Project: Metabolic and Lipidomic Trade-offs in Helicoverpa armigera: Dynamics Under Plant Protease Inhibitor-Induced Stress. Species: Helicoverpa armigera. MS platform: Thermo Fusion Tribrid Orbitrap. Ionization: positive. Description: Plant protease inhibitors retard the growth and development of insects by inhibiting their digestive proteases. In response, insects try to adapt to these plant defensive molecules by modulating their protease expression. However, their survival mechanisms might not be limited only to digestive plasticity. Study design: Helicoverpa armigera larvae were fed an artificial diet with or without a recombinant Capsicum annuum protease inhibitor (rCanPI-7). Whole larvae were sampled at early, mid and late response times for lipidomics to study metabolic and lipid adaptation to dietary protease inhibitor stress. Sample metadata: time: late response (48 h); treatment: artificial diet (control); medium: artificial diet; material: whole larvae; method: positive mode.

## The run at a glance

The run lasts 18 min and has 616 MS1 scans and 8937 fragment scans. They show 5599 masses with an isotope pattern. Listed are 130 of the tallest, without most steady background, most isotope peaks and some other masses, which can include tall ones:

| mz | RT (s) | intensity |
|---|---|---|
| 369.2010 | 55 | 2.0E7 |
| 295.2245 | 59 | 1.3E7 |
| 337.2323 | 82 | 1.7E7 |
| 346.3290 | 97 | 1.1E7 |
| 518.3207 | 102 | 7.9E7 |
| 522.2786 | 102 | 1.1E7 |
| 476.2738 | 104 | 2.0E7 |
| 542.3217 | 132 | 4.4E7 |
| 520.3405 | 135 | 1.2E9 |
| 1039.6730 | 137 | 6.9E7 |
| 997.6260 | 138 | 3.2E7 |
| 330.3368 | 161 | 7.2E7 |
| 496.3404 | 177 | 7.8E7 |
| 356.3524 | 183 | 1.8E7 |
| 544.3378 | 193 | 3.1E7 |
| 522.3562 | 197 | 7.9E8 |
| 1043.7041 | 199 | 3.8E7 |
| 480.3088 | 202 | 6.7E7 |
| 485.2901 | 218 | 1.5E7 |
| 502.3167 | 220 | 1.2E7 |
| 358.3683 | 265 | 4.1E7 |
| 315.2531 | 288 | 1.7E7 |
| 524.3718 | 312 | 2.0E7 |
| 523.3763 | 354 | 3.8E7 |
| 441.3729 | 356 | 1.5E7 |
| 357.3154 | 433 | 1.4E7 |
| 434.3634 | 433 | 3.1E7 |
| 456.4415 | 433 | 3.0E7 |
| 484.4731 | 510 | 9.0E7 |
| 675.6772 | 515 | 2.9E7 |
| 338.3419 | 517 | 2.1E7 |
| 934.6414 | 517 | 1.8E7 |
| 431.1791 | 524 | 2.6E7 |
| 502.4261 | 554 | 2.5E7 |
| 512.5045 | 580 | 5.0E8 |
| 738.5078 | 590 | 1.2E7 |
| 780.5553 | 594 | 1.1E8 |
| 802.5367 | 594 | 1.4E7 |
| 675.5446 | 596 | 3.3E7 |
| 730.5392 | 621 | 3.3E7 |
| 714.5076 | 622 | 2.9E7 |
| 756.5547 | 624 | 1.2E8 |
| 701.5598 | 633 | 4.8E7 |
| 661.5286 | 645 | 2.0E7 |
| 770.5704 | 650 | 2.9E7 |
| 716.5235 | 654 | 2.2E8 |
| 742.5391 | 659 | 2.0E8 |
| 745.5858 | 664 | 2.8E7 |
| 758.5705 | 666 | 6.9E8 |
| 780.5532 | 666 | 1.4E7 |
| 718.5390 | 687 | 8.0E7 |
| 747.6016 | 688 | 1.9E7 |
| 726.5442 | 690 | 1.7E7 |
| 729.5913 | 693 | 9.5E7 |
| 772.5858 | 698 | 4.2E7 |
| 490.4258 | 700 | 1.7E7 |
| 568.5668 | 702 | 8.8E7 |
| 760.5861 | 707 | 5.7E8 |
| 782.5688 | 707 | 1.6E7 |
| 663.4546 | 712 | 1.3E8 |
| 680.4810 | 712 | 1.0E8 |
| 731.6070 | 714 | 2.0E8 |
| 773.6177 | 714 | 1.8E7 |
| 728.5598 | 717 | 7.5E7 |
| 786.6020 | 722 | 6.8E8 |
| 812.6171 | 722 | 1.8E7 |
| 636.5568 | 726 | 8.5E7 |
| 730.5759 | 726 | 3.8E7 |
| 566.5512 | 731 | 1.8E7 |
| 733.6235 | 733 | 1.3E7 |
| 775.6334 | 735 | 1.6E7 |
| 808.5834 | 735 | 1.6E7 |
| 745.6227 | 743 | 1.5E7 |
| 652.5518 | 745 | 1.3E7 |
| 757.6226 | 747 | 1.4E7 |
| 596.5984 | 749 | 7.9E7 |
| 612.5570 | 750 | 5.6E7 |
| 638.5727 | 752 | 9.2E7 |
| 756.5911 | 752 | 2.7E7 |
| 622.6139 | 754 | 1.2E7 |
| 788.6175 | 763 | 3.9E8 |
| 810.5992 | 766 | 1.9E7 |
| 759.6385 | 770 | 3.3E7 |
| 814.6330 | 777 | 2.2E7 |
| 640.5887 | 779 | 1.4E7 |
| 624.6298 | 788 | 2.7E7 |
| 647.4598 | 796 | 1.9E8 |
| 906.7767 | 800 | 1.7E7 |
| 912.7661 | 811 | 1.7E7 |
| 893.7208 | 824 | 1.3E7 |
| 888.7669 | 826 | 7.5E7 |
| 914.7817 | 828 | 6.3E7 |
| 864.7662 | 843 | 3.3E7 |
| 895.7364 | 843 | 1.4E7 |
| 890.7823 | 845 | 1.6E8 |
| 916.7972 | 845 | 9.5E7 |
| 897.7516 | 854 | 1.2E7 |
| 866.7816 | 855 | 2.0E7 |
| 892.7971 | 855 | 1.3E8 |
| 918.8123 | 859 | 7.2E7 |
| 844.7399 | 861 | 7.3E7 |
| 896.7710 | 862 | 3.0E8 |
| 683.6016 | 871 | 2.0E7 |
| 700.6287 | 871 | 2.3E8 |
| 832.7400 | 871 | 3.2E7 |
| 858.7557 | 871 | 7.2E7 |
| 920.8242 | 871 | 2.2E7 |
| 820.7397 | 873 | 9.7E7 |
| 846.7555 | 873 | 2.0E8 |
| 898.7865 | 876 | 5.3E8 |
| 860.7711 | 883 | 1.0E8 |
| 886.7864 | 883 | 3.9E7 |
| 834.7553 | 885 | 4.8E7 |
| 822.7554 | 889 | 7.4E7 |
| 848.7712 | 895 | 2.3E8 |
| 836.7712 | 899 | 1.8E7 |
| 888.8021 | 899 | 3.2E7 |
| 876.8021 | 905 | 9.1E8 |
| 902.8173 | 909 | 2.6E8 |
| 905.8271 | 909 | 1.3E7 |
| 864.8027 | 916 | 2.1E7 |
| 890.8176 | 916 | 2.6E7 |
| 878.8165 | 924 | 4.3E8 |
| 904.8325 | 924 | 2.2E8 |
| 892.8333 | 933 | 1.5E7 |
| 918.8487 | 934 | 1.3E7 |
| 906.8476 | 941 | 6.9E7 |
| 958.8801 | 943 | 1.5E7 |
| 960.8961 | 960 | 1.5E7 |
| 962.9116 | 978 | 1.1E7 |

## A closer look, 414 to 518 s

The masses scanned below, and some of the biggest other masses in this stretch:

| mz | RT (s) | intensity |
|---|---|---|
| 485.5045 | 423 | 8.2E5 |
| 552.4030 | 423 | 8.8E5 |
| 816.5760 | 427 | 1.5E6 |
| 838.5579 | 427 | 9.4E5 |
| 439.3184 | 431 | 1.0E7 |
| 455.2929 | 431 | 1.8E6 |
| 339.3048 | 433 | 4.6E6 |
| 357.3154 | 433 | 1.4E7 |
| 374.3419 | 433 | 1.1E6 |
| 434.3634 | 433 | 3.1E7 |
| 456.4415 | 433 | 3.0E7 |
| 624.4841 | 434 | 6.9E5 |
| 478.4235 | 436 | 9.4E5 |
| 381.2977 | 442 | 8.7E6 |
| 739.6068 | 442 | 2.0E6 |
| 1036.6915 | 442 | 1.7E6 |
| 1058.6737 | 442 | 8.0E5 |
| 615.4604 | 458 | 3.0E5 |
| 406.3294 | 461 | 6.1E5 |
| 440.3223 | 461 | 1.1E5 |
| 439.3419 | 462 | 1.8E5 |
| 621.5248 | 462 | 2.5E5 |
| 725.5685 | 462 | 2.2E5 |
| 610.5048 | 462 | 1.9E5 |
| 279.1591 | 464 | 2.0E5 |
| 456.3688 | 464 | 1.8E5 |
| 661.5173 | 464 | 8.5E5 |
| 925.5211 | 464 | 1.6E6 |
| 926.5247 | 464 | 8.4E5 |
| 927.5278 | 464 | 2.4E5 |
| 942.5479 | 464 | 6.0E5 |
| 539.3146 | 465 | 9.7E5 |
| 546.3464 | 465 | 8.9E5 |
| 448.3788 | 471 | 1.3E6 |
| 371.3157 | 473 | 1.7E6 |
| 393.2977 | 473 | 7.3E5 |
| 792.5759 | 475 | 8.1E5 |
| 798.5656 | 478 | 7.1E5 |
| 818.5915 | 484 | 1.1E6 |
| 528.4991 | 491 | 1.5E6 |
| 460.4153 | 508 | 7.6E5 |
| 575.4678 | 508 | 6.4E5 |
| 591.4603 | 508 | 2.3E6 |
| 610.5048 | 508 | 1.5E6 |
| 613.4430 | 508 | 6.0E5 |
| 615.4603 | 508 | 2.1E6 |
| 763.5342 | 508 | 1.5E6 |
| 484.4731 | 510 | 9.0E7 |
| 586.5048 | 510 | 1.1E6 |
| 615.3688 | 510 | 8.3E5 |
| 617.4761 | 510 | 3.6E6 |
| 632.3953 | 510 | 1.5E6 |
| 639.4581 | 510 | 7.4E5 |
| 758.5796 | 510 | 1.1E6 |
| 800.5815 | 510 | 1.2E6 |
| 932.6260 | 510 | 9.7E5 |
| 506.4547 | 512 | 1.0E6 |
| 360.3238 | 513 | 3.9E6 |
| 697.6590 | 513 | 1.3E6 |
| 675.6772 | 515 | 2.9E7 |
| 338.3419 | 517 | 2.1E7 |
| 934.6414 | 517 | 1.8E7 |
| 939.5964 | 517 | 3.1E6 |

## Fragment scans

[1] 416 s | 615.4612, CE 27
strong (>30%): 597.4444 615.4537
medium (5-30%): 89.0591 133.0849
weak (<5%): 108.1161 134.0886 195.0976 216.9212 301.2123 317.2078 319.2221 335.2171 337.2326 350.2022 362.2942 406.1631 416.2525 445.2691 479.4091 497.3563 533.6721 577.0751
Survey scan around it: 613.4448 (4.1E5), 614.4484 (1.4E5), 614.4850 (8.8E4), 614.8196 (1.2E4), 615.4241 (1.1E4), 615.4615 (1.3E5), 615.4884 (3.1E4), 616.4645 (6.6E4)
Fragments with one fitting formula: 133.0849 C6H13O3+, 89.0591 C4H9O2+. Commonly read as 133.0849 (polyethylene glycol unit), 89.0591 (polyethylene glycol unit), though other structures fit.

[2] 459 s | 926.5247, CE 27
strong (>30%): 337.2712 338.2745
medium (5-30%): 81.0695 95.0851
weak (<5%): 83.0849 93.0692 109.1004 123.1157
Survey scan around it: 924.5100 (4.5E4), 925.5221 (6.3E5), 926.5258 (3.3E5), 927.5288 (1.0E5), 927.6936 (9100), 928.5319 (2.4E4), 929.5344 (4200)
[M+H]+ of C45H82O15P2; a weak lead is DLCL 36:4, CCCCCC=CC=CCCCCCCCCC(=O)OCC(O)COP(=O)(O)OCC(O)COP(=O)(O)OCC(O)COC(=O)CCCCCCCCC=CC=CCCCCC or something close to it. Likely class: Glycerophospholipids. What was isolated is the M+1 isotope of that ion.

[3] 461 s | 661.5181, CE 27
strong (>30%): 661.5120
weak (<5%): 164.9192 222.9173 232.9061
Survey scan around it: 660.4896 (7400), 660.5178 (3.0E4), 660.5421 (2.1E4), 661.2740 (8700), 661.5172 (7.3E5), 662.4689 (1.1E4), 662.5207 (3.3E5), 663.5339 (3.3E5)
Ion formula probably C39H69N2O6+. A better scan would help confirm this.

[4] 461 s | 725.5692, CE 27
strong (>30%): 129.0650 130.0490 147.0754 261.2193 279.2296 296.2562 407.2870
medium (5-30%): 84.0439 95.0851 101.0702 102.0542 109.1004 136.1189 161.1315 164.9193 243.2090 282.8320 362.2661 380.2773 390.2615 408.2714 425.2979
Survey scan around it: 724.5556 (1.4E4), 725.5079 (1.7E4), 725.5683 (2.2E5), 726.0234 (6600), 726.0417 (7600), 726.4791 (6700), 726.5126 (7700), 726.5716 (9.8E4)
Ranked ion formulas (unconfirmed): C41H77N2O8+ 0.40. Fragments with one fitting formula: 161.1315 C12H17+, 147.0754 C5H11N2O3+, 130.0490 C5H8NO3+, 129.0650 C5H9N2O2+, 109.1004 C8H13+, 102.0542 C4H8NO2+, 101.0702 C4H9N2O+, 95.0851 C7H11+, 84.0439 C4H6NO+. Commonly read as 84.0439 (glutamate or glutamine fragment), though other structures fit.

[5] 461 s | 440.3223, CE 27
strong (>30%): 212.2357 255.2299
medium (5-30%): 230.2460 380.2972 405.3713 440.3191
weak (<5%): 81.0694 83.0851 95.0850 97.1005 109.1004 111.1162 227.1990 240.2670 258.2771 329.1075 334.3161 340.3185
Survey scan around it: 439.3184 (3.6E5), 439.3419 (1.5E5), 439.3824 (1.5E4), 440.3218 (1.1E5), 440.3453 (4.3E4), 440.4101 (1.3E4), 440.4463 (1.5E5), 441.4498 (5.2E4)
The ion is C27H44NaO3+. What was isolated is the M+1 isotope of that ion. The spectrum may be mixed.

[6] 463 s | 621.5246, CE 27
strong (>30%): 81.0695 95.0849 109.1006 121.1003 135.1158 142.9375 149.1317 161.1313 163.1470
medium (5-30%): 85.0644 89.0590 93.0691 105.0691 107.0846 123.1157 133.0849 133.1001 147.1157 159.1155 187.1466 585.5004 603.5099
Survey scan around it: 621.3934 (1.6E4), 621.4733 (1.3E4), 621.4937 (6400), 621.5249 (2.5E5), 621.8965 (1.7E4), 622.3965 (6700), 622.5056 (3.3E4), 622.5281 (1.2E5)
Precursor loses H2O to 603.5099, 2 H2O to 585.5004. Fragments with one fitting formula: 163.1470 C12H19+, 161.1313 C12H17+, 159.1155 C12H15+, 149.1317 C11H17+, 147.1157 C11H15+, 135.1158 C10H15+, 133.1001 C10H13+, 133.0849 C6H13O3+, 123.1157 C9H15+, 121.1003 C9H13+, 109.1006 C8H13+, 107.0846 C8H11+, 105.0691 C8H9+, 95.0849 C7H11+, 93.0691 C7H9+, 89.0590 C4H9O2+, 85.0644 C5H9O+, 81.0695 C6H9+. Commonly read as 133.0849 (polyethylene glycol unit), 89.0590 (polyethylene glycol unit), though other structures fit.

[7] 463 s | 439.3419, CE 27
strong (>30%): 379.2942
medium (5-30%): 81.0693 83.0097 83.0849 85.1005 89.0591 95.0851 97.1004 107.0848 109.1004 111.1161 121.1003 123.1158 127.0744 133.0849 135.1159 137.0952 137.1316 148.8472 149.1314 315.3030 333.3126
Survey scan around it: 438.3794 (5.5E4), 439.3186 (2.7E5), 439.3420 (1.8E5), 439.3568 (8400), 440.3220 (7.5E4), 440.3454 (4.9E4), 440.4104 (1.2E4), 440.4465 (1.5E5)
Fragments with one fitting formula: 149.1314 C11H17+, 137.1316 C10H17+, 137.0952 C9H13O+, 135.1159 C10H15+, 133.0849 C6H13O3+, 127.0744 C7H11O2+, 123.1158 C9H15+, 121.1003 C9H13+, 111.1161 C8H15+, 109.1004 C8H13+, 107.0848 C8H11+, 97.1004 C7H13+, 95.0851 C7H11+, 89.0591 C4H9O2+, 85.1005 C6H13+, 83.0849 C6H11+, 81.0693 C6H9+. The spectrum may be mixed.

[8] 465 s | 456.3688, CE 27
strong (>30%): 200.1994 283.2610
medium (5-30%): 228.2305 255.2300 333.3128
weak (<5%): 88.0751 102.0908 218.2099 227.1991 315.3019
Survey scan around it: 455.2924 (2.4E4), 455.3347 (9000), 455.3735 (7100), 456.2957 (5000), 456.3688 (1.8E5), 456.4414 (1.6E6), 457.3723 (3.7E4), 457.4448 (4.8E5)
Ranked ion formulas (unconfirmed): C26H50NO5+ 0.95. If C26H50NO5+: assigned product ions: 333.3128 C23H41O+, 283.2610 C18H35O2+, 255.2300 C16H31O2+, 228.2305 C14H30NO+, 200.1994 C12H26NO+. The spectrum may be mixed.

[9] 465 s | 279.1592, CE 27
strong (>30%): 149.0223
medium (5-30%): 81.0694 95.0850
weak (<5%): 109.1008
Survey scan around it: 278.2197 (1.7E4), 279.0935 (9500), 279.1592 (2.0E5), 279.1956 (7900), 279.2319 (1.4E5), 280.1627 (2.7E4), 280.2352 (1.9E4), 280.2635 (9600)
Likely formula C16H22O4 ([M+H]+, ion C16H23O4+). Likely class: Benzene and substituted derivatives.
Annotated peaks:
  m/z 149.0223 C8H5O3+ loss of C8H18O
  m/z 95.0850 C7H11+ loss of C9H12O4
  m/z 81.0694 C6H9+ loss of C10H14O4

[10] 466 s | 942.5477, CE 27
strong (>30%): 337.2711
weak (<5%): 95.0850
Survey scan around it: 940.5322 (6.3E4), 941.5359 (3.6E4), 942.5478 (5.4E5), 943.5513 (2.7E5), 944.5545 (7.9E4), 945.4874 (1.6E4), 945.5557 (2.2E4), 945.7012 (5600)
Ion formula probably C45H86NO15P2+. This ion alone may not settle the call.
Annotated peaks:
  m/z 337.2711 C21H37O3+

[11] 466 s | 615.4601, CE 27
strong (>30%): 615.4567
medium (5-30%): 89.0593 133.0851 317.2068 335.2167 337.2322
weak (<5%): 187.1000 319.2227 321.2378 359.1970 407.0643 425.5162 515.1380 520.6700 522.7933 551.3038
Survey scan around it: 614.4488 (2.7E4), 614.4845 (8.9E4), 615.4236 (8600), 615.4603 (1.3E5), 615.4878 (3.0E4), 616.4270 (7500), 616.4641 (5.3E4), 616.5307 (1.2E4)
Ion formula probably C36H64NaO6+.
Annotated peaks:
  m/z 615.4567 precursor
  m/z 337.2322 C18H34NaO4+
  m/z 335.2167 C18H32NaO4+
  m/z 321.2378 C18H34NaO3+
  m/z 319.2227 C18H32NaO3+
  m/z 317.2068 C18H30NaO3+

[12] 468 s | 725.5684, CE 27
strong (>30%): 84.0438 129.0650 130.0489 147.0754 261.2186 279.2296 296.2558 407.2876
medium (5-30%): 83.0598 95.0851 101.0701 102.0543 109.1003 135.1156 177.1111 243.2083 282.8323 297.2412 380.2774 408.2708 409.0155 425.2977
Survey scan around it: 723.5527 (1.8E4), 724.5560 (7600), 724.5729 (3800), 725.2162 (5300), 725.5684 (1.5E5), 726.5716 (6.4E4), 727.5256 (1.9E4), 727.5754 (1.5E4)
Ranked ion formulas (unconfirmed): C41H77N2O8+ 0.75. If C41H77N2O8+: fragments: 425.2977 C23H41N2O5+, 408.2708 C23H38NO5+, 407.2876 C23H39N2O4+, 380.2774 C22H38NO4+, 297.2412 C18H33O3+, 296.2558 C18H34NO2+, 279.2296 C18H31O2+, 243.2083 C18H27+, 147.0754 C5H11N2O3+, 135.1156 C10H15+, 130.0489 C5H8NO3+, 129.0650 C5H9N2O2+, 109.1003 C8H13+, 102.0543 C4H8NO2+, 101.0701 C4H9N2O+, 95.0851 C7H11+, 84.0438 C4H6NO+, 83.0598 C4H7N2+.

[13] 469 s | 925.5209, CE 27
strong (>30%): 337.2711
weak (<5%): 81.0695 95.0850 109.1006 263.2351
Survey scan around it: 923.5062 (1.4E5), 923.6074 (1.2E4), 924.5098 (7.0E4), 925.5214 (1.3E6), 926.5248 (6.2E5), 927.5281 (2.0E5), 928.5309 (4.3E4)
[M+H]+ of C45H82O15P2; probably DLCL 36:4, CCCCCC=CC=CCCCCCCCCC(=O)OCC(O)COP(=O)(O)OCC(O)COP(=O)(O)OCC(O)COC(=O)CCCCCCCCC=CC=CCCCCC or a near isomer. Likely class: Glycerophospholipids.
Chance of each structure for C45H82O15P2 [M+H]+:
  40% DLCL 36:4, CCCCCC=CC=CCCCCCCCCC(=O)OCC(O)COP(=O)(O)OCC(O)COP(=O)(O)OCC(O)COC(=O)CCCCCCCCC=CC=CCCCCC
  60% not listed
Annotated peaks:
  m/z 337.2711 C21H37O3+
  m/z 95.0850 C7H11+
  m/z 81.0695 C6H9+

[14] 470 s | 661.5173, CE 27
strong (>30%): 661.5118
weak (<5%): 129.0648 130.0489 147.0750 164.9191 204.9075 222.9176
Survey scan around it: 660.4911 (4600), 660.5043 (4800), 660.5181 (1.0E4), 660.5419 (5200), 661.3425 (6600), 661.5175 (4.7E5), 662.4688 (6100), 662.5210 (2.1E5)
Ion formula probably C39H69N2O6+. A better scan would help confirm this.

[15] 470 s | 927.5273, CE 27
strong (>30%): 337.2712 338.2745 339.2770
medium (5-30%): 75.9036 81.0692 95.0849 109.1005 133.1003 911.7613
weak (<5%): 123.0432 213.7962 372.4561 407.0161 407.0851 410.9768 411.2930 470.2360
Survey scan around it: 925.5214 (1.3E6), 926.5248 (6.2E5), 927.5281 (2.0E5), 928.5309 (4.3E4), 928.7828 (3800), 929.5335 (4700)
Ion formula probably C45H83O15P2+. What was isolated is the M+2 isotope of that ion.

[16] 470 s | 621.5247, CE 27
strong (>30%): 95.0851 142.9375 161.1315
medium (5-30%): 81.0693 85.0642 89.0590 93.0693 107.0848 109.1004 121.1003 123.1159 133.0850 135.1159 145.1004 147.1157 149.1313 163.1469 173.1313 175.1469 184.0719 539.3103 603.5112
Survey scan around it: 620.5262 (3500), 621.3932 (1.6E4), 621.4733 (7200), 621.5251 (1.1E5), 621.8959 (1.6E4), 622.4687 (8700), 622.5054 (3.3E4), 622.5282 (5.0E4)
Precursor loses H2O to 603.5112. Fragments with one fitting formula: 173.1313 C13H17+, 163.1469 C12H19+, 161.1315 C12H17+, 149.1313 C11H17+, 147.1157 C11H15+, 145.1004 C11H13+, 135.1159 C10H15+, 133.0850 C6H13O3+, 123.1159 C9H15+, 121.1003 C9H13+, 109.1004 C8H13+, 107.0848 C8H11+, 95.0851 C7H11+, 93.0693 C7H9+, 89.0590 C4H9O2+, 85.0642 C5H9O+, 81.0693 C6H9+. Commonly read as 133.0850 (polyethylene glycol unit), 89.0590 (polyethylene glycol unit), though other structures fit.

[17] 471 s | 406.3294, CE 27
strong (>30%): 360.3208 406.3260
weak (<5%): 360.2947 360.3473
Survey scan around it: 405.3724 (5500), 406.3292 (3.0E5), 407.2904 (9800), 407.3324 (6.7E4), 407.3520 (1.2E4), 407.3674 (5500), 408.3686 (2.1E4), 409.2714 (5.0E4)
The ion is C23H45NNaO3+. A better scan would help confirm this.
Chance of each structure for C23H45NO3 [M+Na]+:
  21% Serinolamide A, CCCCCCCCCCCCCC=CCCC(=O)N(C)C(CO)COC
  3% 11-(dodecanoylamino)undecanoic acid, CCCCCCCCCCCC(=O)NCCCCCCCCCCC(=O)O
  76% not listed
Annotated peaks:
  m/z 406.3260 precursor
  m/z 360.3208 C22H43NNaO+ loss of CH2O2

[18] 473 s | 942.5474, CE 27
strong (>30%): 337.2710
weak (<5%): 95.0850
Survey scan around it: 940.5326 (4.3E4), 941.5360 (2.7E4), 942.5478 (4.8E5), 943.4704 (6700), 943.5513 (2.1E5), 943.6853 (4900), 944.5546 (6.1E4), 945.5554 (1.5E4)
Comes out with scan 13, and together they fit one molecule, C45H82O15P2, as [M+H]+ there and [M+NH4]+ here. So this ion is probably C45H86NO15P2+.
Annotated peaks:
  m/z 337.2710 C21H37O3+

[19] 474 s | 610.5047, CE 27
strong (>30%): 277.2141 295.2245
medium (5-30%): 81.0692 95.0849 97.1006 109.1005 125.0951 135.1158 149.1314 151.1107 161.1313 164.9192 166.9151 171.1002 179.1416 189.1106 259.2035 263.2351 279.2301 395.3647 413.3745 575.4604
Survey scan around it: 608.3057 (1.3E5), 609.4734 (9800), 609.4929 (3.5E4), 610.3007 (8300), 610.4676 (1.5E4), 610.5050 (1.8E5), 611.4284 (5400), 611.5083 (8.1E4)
Likely formula C36H64O6 ([M+NH4]+, ion C36H68NO6+).
Annotated peaks:
  m/z 295.2245 C18H31O3+
  m/z 279.2301 C18H31O2+
  m/z 277.2141 C18H29O2+
  m/z 263.2351 C18H31O+
  m/z 259.2035 C18H27O+
  m/z 189.1106 C9H17O4+
  m/z 179.1416 C12H19O+
  m/z 171.1002 C9H15O3+
  m/z 161.1313 C12H17+
  m/z 151.1107 C10H15O+
  m/z 149.1314 C11H17+
  m/z 135.1158 C10H15+
  m/z 125.0951 C8H13O+
  m/z 109.1005 C8H13+
  m/z 97.1006 C7H13+
  m/z 95.0849 C7H11+
  m/z 81.0692 C6H9+

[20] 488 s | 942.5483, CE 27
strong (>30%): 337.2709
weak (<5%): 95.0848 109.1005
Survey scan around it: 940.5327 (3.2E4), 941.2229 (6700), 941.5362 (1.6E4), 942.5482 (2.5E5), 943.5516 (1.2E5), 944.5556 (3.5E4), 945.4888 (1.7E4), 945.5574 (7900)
This mass peaks at the same time as that of scan 13, and together they fit one molecule, C45H82O15P2, as [M+H]+ there and [M+NH4]+ here. So this ion is probably C45H86NO15P2+.
Annotated peaks:
  m/z 337.2709 C21H37O3+

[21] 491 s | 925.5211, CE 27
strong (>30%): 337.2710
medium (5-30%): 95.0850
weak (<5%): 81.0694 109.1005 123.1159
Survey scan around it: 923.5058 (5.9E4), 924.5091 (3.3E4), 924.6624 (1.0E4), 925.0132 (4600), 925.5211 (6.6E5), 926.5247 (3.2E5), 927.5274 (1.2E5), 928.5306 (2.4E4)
[M+H]+ of C45H82O15P2; probably DLCL 36:4, CCCCCC=CC=CCCCCCCCCC(=O)OCC(O)COP(=O)(O)OCC(O)COP(=O)(O)OCC(O)COC(=O)CCCCCCCCC=CC=CCCCCC or a near isomer. Likely class: Glycerophospholipids.
Chance of each structure for C45H82O15P2 [M+H]+:
  40% DLCL 36:4, CCCCCC=CC=CCCCCCCCCC(=O)OCC(O)COP(=O)(O)OCC(O)COP(=O)(O)OCC(O)COC(=O)CCCCCCCCC=CC=CCCCCC
  60% not listed
Annotated peaks:
  m/z 337.2710 C21H37O3+
  m/z 95.0850 C7H11+
  m/z 81.0694 C6H9+

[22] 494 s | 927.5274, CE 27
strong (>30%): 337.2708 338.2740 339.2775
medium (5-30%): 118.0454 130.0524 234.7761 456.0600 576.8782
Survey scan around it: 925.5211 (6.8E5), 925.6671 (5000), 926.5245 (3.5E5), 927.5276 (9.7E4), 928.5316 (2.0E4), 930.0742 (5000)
Ion formula probably C45H83O15P2+. What was isolated is the M+2 isotope of that ion.

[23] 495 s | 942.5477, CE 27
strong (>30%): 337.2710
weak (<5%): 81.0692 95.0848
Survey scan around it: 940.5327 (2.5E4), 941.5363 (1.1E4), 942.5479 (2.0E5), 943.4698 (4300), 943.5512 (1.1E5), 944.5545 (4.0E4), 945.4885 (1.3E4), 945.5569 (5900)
This mass peaks at the same time as that of scan 13, and the two masses fit one molecule, C45H82O15P2, as [M+H]+ there and [M+NH4]+ here. The ion is then C45H86NO15P2+.
Annotated peaks:
  m/z 337.2710 C21H37O3+

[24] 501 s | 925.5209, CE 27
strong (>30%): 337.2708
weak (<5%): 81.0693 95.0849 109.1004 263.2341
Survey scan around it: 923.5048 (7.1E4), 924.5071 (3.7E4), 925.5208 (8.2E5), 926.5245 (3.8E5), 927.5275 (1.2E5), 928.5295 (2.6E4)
[M+H]+ of C45H82O15P2; probably DLCL 36:4, CCCCCC=CC=CCCCCCCCCC(=O)OCC(O)COP(=O)(O)OCC(O)COP(=O)(O)OCC(O)COC(=O)CCCCCCCCC=CC=CCCCCC or a near isomer. Likely class: Glycerophospholipids.
Chance of each structure for C45H82O15P2 [M+H]+:
  40% DLCL 36:4, CCCCCC=CC=CCCCCCCCCC(=O)OCC(O)COP(=O)(O)OCC(O)COP(=O)(O)OCC(O)COC(=O)CCCCCCCCC=CC=CCCCCC
  60% not listed
Annotated peaks:
  m/z 337.2708 C21H37O3+
  m/z 81.0693 C6H9+

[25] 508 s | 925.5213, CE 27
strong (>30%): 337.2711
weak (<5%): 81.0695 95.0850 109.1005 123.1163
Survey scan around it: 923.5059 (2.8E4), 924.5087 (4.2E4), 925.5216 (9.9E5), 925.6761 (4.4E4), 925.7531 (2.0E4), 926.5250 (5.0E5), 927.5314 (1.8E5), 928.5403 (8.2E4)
[M+H]+ of C45H82O15P2; probably DLCL 36:4, CCCCCC=CC=CCCCCCCCCC(=O)OCC(O)COP(=O)(O)OCC(O)COP(=O)(O)OCC(O)COC(=O)CCCCCCCCC=CC=CCCCCC or a near isomer. Likely class: Glycerophospholipids.
Chance of each structure for C45H82O15P2 [M+H]+:
  40% DLCL 36:4, CCCCCC=CC=CCCCCCCCCC(=O)OCC(O)COP(=O)(O)OCC(O)COP(=O)(O)OCC(O)COC(=O)CCCCCCCCC=CC=CCCCCC
  60% not listed
Annotated peaks:
  m/z 337.2711 C21H37O3+
  m/z 95.0850 C7H11+
  m/z 81.0695 C6H9+

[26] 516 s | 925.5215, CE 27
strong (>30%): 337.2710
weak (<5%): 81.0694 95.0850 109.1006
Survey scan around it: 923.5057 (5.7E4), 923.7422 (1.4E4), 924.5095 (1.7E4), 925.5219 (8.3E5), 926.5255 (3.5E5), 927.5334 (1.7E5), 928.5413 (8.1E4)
[M+H]+ of C45H82O15P2; probably DLCL 36:4, CCCCCC=CC=CCCCCCCCCC(=O)OCC(O)COP(=O)(O)OCC(O)COP(=O)(O)OCC(O)COC(=O)CCCCCCCCC=CC=CCCCCC or a near isomer. Likely class: Glycerophospholipids.
Chance of each structure for C45H82O15P2 [M+H]+:
  40% DLCL 36:4, CCCCCC=CC=CCCCCCCCCC(=O)OCC(O)COP(=O)(O)OCC(O)COP(=O)(O)OCC(O)COC(=O)CCCCCCCCC=CC=CCCCCC
  60% not listed
Annotated peaks:
  m/z 337.2710 C21H37O3+
  m/z 95.0850 C7H11+

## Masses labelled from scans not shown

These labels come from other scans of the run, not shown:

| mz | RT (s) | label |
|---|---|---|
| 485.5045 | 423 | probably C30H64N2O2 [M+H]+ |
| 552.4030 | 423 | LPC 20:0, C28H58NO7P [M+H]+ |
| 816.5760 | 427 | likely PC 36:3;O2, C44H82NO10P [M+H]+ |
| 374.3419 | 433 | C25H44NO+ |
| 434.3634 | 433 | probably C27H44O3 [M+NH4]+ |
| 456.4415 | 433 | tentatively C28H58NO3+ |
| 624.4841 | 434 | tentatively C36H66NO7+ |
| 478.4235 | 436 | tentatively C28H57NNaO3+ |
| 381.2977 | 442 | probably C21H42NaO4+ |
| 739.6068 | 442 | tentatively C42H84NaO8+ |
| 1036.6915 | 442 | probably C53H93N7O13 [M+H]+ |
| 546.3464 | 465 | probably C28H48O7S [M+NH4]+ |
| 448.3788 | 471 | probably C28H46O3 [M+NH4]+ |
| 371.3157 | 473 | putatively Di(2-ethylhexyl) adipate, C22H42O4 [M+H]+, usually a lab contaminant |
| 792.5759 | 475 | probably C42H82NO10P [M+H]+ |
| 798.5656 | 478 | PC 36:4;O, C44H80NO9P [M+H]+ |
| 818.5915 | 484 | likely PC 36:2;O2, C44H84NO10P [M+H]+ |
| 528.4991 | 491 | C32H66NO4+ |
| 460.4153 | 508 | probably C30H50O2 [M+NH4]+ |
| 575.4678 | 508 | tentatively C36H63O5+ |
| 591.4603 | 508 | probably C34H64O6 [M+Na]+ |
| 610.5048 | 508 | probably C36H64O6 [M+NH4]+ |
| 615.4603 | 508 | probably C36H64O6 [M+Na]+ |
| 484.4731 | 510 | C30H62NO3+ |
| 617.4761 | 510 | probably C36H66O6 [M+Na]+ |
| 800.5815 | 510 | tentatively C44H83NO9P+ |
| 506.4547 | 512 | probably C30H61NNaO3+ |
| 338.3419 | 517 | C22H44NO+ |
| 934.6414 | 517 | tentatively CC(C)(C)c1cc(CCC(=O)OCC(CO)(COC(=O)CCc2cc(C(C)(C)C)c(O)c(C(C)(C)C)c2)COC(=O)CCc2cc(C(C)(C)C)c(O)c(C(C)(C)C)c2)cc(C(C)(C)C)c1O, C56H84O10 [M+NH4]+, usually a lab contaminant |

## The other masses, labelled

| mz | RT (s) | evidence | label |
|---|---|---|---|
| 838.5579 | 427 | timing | probably [M+Na]+ of the molecule that gives 816.5760 (likely PC 36:3;O2) |
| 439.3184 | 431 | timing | probably [M+Na]+ of the molecule that gives 434.3634 (C27H44O3) |
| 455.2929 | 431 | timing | probably [M+K]+ of the molecule that gives 434.3634 (C27H44O3) |
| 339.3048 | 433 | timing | probably [M+H-H2O]+ of the molecule that gives 374.3419 (C25H40O) |
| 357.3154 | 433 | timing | probably [M+H]+ of the molecule that gives 374.3419 (C25H40O) |
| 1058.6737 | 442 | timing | probably [M+Na]+ of the molecule that gives 1036.6915 (C53H93N7O13) |
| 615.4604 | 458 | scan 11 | tentatively C36H64NaO6+ |
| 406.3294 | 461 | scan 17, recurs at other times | probably C23H45NNaO3+ (perhaps background, or a peak's tail) |
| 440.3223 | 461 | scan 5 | perhaps an isotope peak of C27H44NaO3+ |
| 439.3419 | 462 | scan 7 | not assigned |
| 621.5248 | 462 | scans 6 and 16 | not assigned |
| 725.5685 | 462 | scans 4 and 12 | not assigned |
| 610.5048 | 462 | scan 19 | probably C36H64O6 [M+NH4]+ |
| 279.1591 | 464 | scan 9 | probably C16H22O4 [M+H]+ |
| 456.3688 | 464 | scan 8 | not assigned |
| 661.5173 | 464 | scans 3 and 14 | tentatively C39H69N2O6+ |
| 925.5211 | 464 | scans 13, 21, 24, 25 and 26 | likely DLCL 36:4 or an isomer, C45H82O15P2 [M+H]+ |
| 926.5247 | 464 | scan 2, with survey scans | probably an isotope peak of 925.5211 |
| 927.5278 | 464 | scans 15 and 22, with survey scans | probably an isotope peak of 925.5211 |
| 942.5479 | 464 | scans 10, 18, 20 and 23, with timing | probably [M+NH4]+ of the molecule that gives 925.5211 (likely DLCL 36:4 or an isomer) |
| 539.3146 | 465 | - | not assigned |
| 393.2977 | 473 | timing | probably [M+Na]+ of the molecule that gives 371.3157 (putatively Di(2-ethylhexyl) adipate), usually a lab contaminant |
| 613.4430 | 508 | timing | probably [M+2Na-H]+ of the molecule that gives 591.4603 (C34H64O6) |
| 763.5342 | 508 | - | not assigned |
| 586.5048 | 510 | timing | probably [M+NH4]+ of the molecule that gives 591.4603 (C34H64O6) |
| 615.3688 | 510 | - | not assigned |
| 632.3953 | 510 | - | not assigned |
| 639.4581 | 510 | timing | probably [M+2Na-H]+ of the molecule that gives 617.4761 (C36H66O6) |
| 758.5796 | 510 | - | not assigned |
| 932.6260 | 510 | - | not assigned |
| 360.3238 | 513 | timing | probably [M+Na]+ of the molecule that gives 338.3419 (C22H43NO) |
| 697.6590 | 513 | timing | probably [2M+Na]+ of the molecule that gives 338.3419 (C22H43NO) |
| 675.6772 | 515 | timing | probably [2M+H]+ of the molecule that gives 338.3419 (C22H43NO) |
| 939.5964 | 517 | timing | probably [M+Na]+ of the molecule that gives 934.6414 (C56H84O10), usually a lab contaminant |

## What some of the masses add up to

- At 427 s, 2 masses probably come from one molecule, likely PC 36:3;O2 (C44H82NO10P): 816.5760 [M+H]+ and 838.5579 [M+Na]+.
- At 433 s, 3 masses probably come from one molecule, C27H44O3: 434.3634 [M+NH4]+, 439.3184 [M+Na]+ and 455.2929 [M+K]+.
- At 433 s, 3 masses probably come from one molecule, C25H40O: 374.3419 [M+NH4]+, 357.3154 [M+H]+ and 339.3048 [M+H-H2O]+.
- At 442 s, 2 masses probably come from one molecule, C53H93N7O13: 1036.6915 [M+H]+ and 1058.6737 [M+Na]+.
- At 464 s, 2 masses probably come from one molecule, likely DLCL 36:4 or an isomer (C45H82O15P2): 925.5211 [M+H]+ and 942.5479 [M+NH4]+.
- At 473 s, 2 masses probably come from one molecule, putatively Di(2-ethylhexyl) adipate (C22H42O4), usually a lab contaminant: 371.3157 [M+H]+ and 393.2977 [M+Na]+.
- At 508 s, 3 masses probably come from one molecule, C34H64O6: 591.4603 [M+Na]+, 586.5048 [M+NH4]+ and 613.4430 [M+2Na-H]+.
- At 510 s, 2 masses probably come from one molecule, C36H66O6: 617.4761 [M+Na]+ and 639.4581 [M+2Na-H]+.
- At 517 s, 2 masses probably come from one molecule, tentatively CC(C)(C)c1cc(CCC(=O)OCC(CO)(COC(=O)CCc2cc(C(C)(C)C)c(O)c(C(C)(C)C)c2)COC(=O)CCc2cc(C(C)(C)C)c(O)c(C(C)(C)C)c2)cc(C(C)(C)C)c1O (C56H84O10), usually a lab contaminant: 934.6414 [M+NH4]+ and 939.5964 [M+Na]+.
- At 517 s, 4 masses probably come from one molecule, C22H43NO: 338.3419 [M+H]+, 360.3238 [M+Na]+, 675.6772 [2M+H]+ and 697.6590 [2M+Na]+.